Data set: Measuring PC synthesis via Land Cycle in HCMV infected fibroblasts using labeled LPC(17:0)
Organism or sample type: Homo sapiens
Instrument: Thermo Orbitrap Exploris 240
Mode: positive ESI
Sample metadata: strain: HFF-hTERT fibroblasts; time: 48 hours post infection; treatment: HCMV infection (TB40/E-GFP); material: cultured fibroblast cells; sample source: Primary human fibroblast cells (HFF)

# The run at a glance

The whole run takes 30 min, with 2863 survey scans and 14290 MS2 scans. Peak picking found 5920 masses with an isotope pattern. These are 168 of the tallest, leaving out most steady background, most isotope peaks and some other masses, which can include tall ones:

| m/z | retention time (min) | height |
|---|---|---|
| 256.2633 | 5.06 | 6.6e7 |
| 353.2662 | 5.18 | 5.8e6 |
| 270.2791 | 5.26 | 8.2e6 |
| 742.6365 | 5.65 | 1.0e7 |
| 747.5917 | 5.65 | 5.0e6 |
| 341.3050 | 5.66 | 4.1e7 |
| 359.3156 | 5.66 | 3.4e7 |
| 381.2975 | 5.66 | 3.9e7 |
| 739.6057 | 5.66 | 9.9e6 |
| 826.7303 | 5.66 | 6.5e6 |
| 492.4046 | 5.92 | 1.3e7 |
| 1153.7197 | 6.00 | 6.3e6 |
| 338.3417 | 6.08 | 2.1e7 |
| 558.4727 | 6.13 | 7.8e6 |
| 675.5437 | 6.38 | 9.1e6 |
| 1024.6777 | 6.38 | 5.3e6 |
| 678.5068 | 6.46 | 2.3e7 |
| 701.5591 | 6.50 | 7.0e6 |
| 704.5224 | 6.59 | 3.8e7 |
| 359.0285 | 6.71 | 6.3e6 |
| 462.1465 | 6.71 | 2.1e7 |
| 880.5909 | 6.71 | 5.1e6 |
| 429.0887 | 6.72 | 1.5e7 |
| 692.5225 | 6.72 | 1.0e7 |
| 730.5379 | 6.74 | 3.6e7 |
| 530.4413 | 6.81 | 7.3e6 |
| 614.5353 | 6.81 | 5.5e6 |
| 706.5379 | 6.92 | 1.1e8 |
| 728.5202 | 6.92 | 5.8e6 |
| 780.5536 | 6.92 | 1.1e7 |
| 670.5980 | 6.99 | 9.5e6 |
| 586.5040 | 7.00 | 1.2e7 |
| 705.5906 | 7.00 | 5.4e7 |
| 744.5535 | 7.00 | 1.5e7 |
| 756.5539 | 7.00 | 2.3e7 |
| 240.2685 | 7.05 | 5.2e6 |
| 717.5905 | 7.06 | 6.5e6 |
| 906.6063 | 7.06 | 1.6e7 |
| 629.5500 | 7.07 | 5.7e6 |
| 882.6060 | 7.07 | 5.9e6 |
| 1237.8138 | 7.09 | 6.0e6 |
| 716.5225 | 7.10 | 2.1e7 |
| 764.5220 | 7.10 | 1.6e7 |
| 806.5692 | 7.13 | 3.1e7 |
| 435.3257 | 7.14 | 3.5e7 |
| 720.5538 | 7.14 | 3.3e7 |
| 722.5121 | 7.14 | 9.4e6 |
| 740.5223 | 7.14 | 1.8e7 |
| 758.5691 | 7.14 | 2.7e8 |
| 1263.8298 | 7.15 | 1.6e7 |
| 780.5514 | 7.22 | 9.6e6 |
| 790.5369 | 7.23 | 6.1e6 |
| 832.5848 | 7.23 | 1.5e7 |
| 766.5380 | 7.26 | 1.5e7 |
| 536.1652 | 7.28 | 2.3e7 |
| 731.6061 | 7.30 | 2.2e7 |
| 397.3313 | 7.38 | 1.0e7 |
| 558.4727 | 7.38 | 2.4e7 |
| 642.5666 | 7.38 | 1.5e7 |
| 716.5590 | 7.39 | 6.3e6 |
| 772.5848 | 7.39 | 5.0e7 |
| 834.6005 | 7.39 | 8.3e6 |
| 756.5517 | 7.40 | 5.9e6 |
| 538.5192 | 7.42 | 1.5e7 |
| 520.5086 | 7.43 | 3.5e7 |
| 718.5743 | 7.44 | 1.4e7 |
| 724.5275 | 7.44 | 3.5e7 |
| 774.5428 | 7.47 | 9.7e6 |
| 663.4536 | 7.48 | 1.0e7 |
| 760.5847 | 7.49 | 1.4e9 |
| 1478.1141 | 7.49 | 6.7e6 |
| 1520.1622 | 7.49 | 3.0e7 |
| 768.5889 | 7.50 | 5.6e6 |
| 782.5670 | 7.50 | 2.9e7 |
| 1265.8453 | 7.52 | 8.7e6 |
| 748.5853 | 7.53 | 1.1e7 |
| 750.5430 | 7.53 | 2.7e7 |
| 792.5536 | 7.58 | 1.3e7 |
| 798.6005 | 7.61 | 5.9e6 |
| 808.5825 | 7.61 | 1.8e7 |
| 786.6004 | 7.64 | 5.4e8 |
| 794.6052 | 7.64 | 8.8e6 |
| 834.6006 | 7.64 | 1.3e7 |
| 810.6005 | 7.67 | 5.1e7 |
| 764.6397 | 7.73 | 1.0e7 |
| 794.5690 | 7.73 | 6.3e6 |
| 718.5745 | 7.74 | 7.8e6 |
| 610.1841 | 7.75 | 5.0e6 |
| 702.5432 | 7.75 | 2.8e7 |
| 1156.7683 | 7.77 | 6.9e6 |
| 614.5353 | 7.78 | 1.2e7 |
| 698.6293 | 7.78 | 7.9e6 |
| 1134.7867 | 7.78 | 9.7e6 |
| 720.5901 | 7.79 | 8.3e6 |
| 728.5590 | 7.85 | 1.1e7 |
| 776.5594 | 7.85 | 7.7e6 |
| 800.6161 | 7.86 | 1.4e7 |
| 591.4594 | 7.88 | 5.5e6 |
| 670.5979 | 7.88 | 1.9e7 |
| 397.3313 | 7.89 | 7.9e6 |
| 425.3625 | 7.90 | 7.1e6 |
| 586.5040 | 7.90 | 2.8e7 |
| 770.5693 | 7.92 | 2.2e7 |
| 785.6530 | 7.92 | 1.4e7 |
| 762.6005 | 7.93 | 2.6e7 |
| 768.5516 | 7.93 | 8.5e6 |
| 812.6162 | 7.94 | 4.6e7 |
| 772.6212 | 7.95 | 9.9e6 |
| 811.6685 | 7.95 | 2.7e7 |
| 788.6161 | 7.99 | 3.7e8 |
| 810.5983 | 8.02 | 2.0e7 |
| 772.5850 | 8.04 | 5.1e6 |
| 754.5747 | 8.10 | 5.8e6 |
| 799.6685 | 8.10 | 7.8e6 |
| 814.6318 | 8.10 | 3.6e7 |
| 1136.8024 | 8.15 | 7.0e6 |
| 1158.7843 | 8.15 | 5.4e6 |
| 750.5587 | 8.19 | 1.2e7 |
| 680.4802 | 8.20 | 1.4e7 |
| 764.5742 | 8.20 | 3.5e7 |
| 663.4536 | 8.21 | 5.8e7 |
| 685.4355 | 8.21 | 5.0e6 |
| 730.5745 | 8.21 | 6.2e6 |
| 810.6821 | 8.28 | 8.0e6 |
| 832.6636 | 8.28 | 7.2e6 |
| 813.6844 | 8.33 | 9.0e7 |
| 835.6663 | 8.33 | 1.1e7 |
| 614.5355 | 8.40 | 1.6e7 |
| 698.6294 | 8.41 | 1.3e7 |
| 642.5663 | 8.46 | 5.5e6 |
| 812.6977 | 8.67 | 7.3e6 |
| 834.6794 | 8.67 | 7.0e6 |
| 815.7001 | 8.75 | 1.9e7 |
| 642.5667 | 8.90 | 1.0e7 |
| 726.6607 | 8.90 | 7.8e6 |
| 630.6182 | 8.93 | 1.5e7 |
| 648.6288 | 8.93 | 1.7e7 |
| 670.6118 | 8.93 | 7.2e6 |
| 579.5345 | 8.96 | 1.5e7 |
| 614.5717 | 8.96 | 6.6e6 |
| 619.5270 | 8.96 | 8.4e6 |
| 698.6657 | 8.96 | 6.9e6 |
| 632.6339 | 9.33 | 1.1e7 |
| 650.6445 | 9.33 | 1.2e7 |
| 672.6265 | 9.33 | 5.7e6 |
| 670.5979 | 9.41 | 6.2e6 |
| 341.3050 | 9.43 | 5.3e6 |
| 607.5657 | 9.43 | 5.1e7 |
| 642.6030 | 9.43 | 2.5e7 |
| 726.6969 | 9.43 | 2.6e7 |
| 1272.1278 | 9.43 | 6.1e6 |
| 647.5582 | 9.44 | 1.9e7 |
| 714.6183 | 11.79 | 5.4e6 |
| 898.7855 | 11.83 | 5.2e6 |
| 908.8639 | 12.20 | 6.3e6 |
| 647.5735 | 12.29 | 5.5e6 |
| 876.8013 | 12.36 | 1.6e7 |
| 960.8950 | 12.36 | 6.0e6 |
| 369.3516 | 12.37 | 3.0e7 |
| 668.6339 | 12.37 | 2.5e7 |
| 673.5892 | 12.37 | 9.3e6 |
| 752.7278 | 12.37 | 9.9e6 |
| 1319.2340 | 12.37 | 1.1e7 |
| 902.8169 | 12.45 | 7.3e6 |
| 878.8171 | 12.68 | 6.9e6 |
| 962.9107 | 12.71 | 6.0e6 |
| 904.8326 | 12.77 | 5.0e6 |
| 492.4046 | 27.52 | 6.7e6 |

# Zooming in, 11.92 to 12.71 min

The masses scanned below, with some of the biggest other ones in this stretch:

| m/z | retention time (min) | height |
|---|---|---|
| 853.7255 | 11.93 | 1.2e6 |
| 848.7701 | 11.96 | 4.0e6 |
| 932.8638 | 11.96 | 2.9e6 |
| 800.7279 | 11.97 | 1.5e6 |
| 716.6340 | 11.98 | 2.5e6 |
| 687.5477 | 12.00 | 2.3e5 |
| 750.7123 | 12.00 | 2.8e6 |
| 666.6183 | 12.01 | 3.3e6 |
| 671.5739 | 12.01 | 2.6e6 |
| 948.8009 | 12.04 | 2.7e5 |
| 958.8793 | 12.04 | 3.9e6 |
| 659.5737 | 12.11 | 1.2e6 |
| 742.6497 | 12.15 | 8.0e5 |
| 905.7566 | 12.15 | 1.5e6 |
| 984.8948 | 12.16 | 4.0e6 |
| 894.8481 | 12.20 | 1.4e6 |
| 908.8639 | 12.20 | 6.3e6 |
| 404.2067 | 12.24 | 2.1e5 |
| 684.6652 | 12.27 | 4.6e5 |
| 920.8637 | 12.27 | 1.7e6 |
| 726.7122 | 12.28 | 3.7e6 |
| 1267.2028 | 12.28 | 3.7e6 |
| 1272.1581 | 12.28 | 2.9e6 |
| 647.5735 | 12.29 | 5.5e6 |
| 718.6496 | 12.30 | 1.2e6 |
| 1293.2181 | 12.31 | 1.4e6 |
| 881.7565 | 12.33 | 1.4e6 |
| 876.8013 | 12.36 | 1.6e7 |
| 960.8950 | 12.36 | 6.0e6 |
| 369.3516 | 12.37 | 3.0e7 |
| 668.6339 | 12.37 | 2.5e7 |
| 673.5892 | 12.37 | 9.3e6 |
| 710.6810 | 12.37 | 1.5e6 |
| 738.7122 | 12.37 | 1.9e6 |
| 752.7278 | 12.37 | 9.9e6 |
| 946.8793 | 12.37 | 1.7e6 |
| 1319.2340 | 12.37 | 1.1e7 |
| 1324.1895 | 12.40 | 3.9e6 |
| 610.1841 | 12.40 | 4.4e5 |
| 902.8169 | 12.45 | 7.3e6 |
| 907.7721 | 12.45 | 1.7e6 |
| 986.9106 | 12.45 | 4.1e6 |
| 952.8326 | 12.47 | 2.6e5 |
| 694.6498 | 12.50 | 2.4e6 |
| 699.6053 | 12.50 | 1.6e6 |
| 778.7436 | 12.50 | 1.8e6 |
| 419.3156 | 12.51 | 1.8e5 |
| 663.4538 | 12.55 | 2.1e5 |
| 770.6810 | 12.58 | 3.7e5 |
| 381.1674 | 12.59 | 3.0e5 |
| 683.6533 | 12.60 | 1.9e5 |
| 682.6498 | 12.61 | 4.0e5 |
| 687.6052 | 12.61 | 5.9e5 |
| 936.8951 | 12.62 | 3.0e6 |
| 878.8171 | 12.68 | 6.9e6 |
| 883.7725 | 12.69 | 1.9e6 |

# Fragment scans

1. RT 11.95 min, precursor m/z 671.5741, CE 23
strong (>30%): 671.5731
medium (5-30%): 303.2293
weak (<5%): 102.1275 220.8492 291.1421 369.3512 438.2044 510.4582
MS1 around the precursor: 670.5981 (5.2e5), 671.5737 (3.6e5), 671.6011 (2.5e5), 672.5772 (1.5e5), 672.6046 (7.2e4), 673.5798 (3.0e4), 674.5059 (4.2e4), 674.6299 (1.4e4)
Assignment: Probably CE 18:2, C45H76O2, as [M+Na]+.
Peak assignments:
  m/z 303.2293 C18H32NaO2+
  m/z 369.3512 C27H45+
  m/z 671.5731 C45H76NaO2+ precursor

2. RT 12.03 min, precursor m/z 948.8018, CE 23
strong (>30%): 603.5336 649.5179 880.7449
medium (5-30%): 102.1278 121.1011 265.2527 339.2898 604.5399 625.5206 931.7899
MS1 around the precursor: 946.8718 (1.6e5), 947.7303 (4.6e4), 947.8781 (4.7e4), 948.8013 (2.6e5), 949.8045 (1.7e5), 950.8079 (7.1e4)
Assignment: Ion formula C61H106NO6+; adduct and structure open. Class: Glycerolipids.
Peak assignments:
  m/z 121.1011 C9H13+
  m/z 265.2527 C18H33O+
  m/z 339.2898 C21H39O3+
  m/z 603.5336 C39H71O4+
  m/z 625.5206 C41H69O4+
  m/z 649.5179 C43H69O4+

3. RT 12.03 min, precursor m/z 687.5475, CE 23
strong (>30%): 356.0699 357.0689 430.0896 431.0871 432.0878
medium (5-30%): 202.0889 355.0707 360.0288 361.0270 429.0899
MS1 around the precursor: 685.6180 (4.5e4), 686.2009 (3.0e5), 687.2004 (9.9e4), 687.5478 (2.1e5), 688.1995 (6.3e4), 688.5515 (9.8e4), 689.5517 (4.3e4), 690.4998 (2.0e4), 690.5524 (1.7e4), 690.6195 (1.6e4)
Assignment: Elutes with scan 1, and the two masses fit one molecule, C45H76O2, as [M+Na]+ there and [M+K]+ here. The ion is then C45H76KO2+.

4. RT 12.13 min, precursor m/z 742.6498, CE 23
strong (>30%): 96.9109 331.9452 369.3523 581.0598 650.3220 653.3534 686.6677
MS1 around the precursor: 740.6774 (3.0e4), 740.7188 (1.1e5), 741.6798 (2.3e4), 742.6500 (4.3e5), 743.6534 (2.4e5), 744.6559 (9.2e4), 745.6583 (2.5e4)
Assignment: cholesteryl ester; CE 24:6; C51H80O2; [M+NH4]+.
Peak assignments:
  m/z 369.3523 C27H45+

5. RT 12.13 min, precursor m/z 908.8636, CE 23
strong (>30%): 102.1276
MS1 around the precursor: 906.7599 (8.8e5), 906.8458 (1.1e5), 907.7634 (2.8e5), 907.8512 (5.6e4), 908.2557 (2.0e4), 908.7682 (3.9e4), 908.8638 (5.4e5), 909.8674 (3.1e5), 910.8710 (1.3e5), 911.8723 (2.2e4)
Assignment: Ion formula C57H114NO6+; adduct and structure open.

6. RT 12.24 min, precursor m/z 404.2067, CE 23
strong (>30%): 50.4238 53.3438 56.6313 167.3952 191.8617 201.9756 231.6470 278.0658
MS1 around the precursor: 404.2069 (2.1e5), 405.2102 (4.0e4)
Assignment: Best ion formula, uncertain: C22H30NO6+. Some main peaks are unassigned, so the spectrum may be mixed.

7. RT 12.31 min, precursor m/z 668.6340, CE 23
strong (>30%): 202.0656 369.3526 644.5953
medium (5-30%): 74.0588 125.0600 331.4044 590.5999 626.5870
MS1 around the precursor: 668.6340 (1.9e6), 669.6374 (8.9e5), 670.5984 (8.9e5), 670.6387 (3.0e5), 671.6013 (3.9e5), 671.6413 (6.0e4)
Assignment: Ion formula C45H82NO2+; adduct and structure open. Class: Steroids and steroid derivatives.
Peak assignments:
  m/z 125.0600 C7H9O2+
  m/z 369.3526 C27H45+
  m/z 626.5870 C42H76NO2+ loss of C3H6

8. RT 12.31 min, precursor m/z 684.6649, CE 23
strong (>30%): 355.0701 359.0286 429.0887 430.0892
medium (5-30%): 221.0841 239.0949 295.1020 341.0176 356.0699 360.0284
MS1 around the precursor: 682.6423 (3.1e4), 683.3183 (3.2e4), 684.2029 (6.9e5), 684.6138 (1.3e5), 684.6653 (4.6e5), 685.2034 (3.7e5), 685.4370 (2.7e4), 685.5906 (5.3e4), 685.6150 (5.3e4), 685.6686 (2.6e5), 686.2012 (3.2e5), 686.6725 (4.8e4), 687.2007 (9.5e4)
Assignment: Likely siloxane background ion. The spectrum may be mixed.

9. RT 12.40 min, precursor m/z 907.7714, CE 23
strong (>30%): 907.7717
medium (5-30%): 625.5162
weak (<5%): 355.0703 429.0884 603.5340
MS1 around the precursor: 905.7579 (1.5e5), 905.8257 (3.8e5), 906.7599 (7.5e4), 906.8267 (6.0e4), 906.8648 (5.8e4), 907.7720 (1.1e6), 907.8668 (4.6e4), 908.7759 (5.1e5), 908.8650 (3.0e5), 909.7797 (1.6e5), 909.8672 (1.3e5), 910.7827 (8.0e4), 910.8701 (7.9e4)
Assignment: Best ion formula, uncertain: C57H104NaO6+.
Peak assignments:
  m/z 603.5340 C39H71O4+
  m/z 625.5162 C39H70NaO4+
  m/z 907.7717 C57H104NaO6+ precursor

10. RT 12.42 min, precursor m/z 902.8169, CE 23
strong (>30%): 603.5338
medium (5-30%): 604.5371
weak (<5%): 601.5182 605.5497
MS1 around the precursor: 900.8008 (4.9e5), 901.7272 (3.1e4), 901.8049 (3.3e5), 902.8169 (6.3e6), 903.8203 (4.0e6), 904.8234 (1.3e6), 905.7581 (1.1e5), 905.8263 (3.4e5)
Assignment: triacylglycerol; TG 54:3; C57H104O6; [M+NH4]+. Only the total of carbons and double bonds is known.
Peak assignments:
  m/z 603.5338 C39H71O4+

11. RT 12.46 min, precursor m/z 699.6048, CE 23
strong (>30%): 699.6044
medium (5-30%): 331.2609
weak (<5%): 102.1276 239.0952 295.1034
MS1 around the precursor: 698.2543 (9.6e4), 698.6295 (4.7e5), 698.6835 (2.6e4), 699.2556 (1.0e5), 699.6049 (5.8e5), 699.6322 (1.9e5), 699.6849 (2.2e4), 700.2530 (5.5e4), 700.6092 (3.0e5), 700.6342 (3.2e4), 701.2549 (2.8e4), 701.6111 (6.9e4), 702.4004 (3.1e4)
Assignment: Lipid CE 20:2 (C47H80O2, [M+Na]+); chains and positions are not fixed.
Peak assignments:
  m/z 331.2609 C20H36NaO2+
  m/z 699.6044 C47H80NaO2+ precursor

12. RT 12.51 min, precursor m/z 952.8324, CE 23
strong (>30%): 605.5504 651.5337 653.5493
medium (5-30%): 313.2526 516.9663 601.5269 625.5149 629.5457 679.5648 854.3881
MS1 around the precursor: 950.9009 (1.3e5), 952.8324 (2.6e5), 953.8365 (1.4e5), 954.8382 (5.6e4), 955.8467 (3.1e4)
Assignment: Ion formula C61H110NO6+; adduct and structure open. Class: Glycerolipids.
Peak assignments:
  m/z 313.2526 C22H33O+
  m/z 605.5504 C39H73O4+
  m/z 651.5337 C43H71O4+
  m/z 653.5493 C43H73O4+
  m/z 679.5648 C45H75O4+

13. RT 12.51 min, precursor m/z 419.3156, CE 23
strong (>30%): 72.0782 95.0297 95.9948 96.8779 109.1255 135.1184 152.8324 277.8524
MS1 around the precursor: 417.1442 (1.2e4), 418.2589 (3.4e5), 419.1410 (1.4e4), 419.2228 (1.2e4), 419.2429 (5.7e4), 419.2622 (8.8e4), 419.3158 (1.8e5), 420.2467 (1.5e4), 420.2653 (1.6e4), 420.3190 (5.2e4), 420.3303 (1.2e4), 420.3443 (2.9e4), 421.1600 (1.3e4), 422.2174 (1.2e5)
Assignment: Best ion formula, uncertain: C26H43O4+. Possibly formed in the source. Some main peaks are unassigned, so the spectrum may be mixed.

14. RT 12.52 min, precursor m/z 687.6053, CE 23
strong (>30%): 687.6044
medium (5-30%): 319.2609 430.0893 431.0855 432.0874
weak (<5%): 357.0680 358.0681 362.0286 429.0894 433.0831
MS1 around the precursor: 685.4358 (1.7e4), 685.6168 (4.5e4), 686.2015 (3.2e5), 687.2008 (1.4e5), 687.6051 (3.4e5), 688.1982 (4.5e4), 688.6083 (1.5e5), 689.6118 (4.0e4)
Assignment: Tentatively the lipid CE 19:1 (C46H80O2, [M+Na]+).

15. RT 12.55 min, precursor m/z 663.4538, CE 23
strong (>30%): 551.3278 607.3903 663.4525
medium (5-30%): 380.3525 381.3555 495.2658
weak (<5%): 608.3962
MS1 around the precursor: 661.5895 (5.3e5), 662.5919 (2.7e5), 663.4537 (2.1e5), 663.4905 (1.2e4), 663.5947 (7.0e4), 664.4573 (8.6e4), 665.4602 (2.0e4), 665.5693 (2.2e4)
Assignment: Likely Tris(2,4-di-tert-butylphenyl)phosphate, CC(C)(C)c1ccc(OP(=O)(Oc2ccc(C(C)(C)C)cc2C(C)(C)C)Oc2ccc(C(C)(C)C)cc2C(C)(C)C)c(C(C)(C)C)c1 (C42H63O4P, [M+H]+). Class: Organic phosphoric acids and derivatives.
Peak assignments:
  m/z 495.2658 C30H40O4P+
  m/z 551.3278 C34H48O4P+
  m/z 607.3903 C38H56O4P+ loss of C4H8
  m/z 663.4525 C42H64O4P+ precursor
Candidates for C42H63O4P [M+H]+, with the chance of each:
  Tris(2,4-di-tert-butylphenyl)phosphate, CC(C)(C)c1ccc(OP(=O)(Oc2ccc(C(C)(C)C)cc2C(C)(C)C)Oc2ccc(C(C)(C)C)cc2C(C)(C)C)c(C(C)(C)C)c1 78%
  none of these 22%

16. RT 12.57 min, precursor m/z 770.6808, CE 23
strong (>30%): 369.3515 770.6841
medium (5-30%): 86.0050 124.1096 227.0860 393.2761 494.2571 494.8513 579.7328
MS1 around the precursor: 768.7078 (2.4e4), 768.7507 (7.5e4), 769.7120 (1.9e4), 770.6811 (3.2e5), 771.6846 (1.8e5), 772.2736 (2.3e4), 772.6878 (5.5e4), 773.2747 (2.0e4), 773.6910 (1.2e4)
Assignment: Tentatively the lipid CE 26:6 (C53H84O2, [M+NH4]+).
Peak assignments:
  m/z 227.0860 C18H11+
  m/z 369.3515 C27H45+
  m/z 770.6841 C53H88NO2+ precursor

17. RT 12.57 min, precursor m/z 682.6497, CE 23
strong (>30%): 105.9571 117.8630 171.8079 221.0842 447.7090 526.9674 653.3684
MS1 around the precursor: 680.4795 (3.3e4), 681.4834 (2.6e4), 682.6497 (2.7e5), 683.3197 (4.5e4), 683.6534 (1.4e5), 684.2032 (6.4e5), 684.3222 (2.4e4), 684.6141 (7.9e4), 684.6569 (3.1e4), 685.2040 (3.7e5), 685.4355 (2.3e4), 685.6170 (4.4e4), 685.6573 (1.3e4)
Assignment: Appears at about the same time as scan 14, and the two masses fit one molecule, C46H80O2, as [M+Na]+ there and [M+NH4]+ here. The ion is then C46H84NO2+.

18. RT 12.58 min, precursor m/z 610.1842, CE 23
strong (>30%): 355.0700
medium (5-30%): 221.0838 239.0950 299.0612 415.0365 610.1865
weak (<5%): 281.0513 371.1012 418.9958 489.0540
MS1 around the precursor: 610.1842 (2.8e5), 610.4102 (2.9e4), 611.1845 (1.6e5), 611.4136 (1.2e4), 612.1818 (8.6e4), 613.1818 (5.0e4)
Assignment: Likely siloxane background ion.

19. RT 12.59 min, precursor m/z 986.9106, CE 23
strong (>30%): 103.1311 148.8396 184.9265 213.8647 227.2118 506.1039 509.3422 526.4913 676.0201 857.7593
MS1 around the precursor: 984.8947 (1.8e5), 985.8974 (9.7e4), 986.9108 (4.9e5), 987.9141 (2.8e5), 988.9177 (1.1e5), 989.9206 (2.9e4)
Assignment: Ion C63H120NO6+, likely [M+NH4]+ of C63H116O6; structure open. Some main peaks are unassigned, so the spectrum may be mixed.

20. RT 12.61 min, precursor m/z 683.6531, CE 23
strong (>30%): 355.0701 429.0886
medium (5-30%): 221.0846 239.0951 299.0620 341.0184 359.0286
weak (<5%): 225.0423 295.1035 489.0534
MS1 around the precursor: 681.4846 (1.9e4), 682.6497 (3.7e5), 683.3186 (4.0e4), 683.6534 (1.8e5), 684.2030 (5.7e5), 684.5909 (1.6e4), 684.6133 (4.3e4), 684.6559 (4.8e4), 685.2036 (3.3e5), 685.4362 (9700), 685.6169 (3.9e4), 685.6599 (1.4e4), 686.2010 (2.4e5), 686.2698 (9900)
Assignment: Likely siloxane background ion. The spectrum may be mixed.

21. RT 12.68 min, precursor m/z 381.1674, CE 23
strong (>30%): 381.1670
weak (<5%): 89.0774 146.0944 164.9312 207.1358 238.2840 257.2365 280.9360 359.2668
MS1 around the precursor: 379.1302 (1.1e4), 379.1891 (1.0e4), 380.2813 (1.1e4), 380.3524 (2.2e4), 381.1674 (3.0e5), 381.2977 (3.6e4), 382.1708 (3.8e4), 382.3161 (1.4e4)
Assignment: Best ion formula, uncertain: C21H26NaO5+. Another ion of the same compound would help confirm this.

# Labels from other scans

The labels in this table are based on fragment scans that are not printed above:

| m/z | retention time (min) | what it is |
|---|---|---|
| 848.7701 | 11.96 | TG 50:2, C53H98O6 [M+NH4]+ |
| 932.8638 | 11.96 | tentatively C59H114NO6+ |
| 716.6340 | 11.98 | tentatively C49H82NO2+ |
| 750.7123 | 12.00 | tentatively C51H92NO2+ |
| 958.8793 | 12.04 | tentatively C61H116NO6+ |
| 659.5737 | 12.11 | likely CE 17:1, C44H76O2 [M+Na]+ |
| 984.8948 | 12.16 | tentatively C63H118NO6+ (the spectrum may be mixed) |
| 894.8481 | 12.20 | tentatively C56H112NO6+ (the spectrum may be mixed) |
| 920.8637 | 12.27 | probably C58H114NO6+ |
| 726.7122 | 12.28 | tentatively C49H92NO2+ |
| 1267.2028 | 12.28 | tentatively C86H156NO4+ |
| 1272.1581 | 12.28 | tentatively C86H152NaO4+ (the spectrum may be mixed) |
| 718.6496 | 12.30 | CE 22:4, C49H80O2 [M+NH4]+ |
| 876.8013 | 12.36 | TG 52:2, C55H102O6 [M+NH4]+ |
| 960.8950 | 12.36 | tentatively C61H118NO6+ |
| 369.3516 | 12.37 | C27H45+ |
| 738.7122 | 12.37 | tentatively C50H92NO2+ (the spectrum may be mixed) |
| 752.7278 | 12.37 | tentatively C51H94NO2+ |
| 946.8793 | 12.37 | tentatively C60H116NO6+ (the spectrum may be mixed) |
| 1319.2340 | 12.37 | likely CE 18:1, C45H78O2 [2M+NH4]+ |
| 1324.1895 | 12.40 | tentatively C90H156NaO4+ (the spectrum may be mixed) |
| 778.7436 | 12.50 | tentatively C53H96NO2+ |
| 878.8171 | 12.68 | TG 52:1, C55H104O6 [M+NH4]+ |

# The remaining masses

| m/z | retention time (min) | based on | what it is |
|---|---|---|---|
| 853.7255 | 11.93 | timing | probably [M+Na]+ of the molecule that gives 848.7701 (TG 50:2) |
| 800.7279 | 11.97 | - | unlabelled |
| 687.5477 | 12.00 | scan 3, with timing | probably [M+K]+ of the molecule that gives 671.5739 (likely CE 18:2) |
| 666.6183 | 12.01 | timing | probably [M+NH4]+ of the molecule that gives 671.5739 (likely CE 18:2) |
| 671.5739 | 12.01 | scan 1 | likely CE 18:2, C45H76O2 [M+Na]+ |
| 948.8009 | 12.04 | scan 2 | C61H106NO6+ |
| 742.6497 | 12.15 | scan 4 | CE 24:6, C51H80O2 [M+NH4]+ |
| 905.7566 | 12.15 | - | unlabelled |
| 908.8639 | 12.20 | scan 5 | C57H114NO6+ |
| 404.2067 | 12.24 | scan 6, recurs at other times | tentatively C22H30NO6+ (the spectrum may be mixed) (perhaps background, or a peak's tail) |
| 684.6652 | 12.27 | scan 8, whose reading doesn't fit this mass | unlabelled |
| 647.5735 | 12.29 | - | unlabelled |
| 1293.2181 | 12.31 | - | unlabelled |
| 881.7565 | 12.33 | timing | probably [M+Na]+ of the molecule that gives 876.8013 (TG 52:2) |
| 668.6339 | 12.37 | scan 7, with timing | probably [M+NH4]+ of the molecule that gives 1319.2340 (likely CE 18:1) |
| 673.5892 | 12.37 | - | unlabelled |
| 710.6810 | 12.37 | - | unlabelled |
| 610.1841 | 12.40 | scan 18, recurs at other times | probably a siloxane background ion (perhaps background, or a peak's tail) |
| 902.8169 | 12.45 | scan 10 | TG 54:3, C57H104O6 [M+NH4]+ |
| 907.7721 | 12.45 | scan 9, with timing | probably [M+Na]+ of the molecule that gives 902.8169 (TG 54:3) |
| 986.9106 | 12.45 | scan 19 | probably C63H116O6 [M+NH4]+ (the spectrum may be mixed) |
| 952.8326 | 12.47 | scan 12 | C61H110NO6+ |
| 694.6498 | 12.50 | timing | probably [M+NH4]+ of the molecule that gives 699.6053 (CE 20:2) |
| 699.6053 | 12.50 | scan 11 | CE 20:2, C47H80O2 [M+Na]+ |
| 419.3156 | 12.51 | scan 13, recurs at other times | tentatively C26H43O4+ (the spectrum may be mixed) (perhaps background, or a peak's tail) |
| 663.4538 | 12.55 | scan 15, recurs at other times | likely Tris(2,4-di-tert-butylphenyl)phosphate, C42H63O4P [M+H]+, usually a lab contaminant (perhaps background, or a peak's tail) |
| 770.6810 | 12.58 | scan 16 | tentatively CE 26:6, C53H84O2 [M+NH4]+ |
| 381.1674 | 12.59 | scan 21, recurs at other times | tentatively C21H26NaO5+ (perhaps background, or a peak's tail) |
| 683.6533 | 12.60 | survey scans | probably an isotope peak of 682.6498 |
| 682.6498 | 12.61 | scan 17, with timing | probably [M+NH4]+ of the molecule that gives 687.6052 (tentatively CE 19:1) |
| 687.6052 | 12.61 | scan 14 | tentatively CE 19:1, C46H80O2 [M+Na]+ |
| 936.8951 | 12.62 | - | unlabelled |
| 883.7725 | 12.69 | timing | probably [M+Na]+ of the molecule that gives 878.8171 (TG 52:1) |

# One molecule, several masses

- At 11.96 min, 2 masses probably come from one molecule, TG 50:2 (C53H98O6): 848.7701 [M+NH4]+ and 853.7255 [M+Na]+.
- At 12.01 min, 3 masses probably come from one molecule, likely CE 18:2 (C45H76O2): 671.5739 [M+Na]+, 666.6183 [M+NH4]+ and 687.5477 [M+K]+.
- At 12.36 min, 2 masses probably come from one molecule, TG 52:2 (C55H102O6): 876.8013 [M+NH4]+ and 881.7565 [M+Na]+.
- At 12.37 min, 2 masses probably come from one molecule, likely CE 18:1 (C45H78O2): 1319.2340 [2M+NH4]+ and 668.6339 [M+NH4]+.
- At 12.45 min, 2 masses probably come from one molecule, TG 54:3 (C57H104O6): 902.8169 [M+NH4]+ and 907.7721 [M+Na]+.
- At 12.50 min, 2 masses probably come from one molecule, CE 20:2 (C47H80O2): 699.6053 [M+Na]+ and 694.6498 [M+NH4]+.
- At 12.61 min, 2 masses probably come from one molecule, tentatively CE 19:1 (C46H80O2): 687.6052 [M+Na]+ and 682.6498 [M+NH4]+.
- At 12.68 min, 2 masses probably come from one molecule, TG 52:1 (C55H104O6): 878.8171 [M+NH4]+ and 883.7725 [M+Na]+.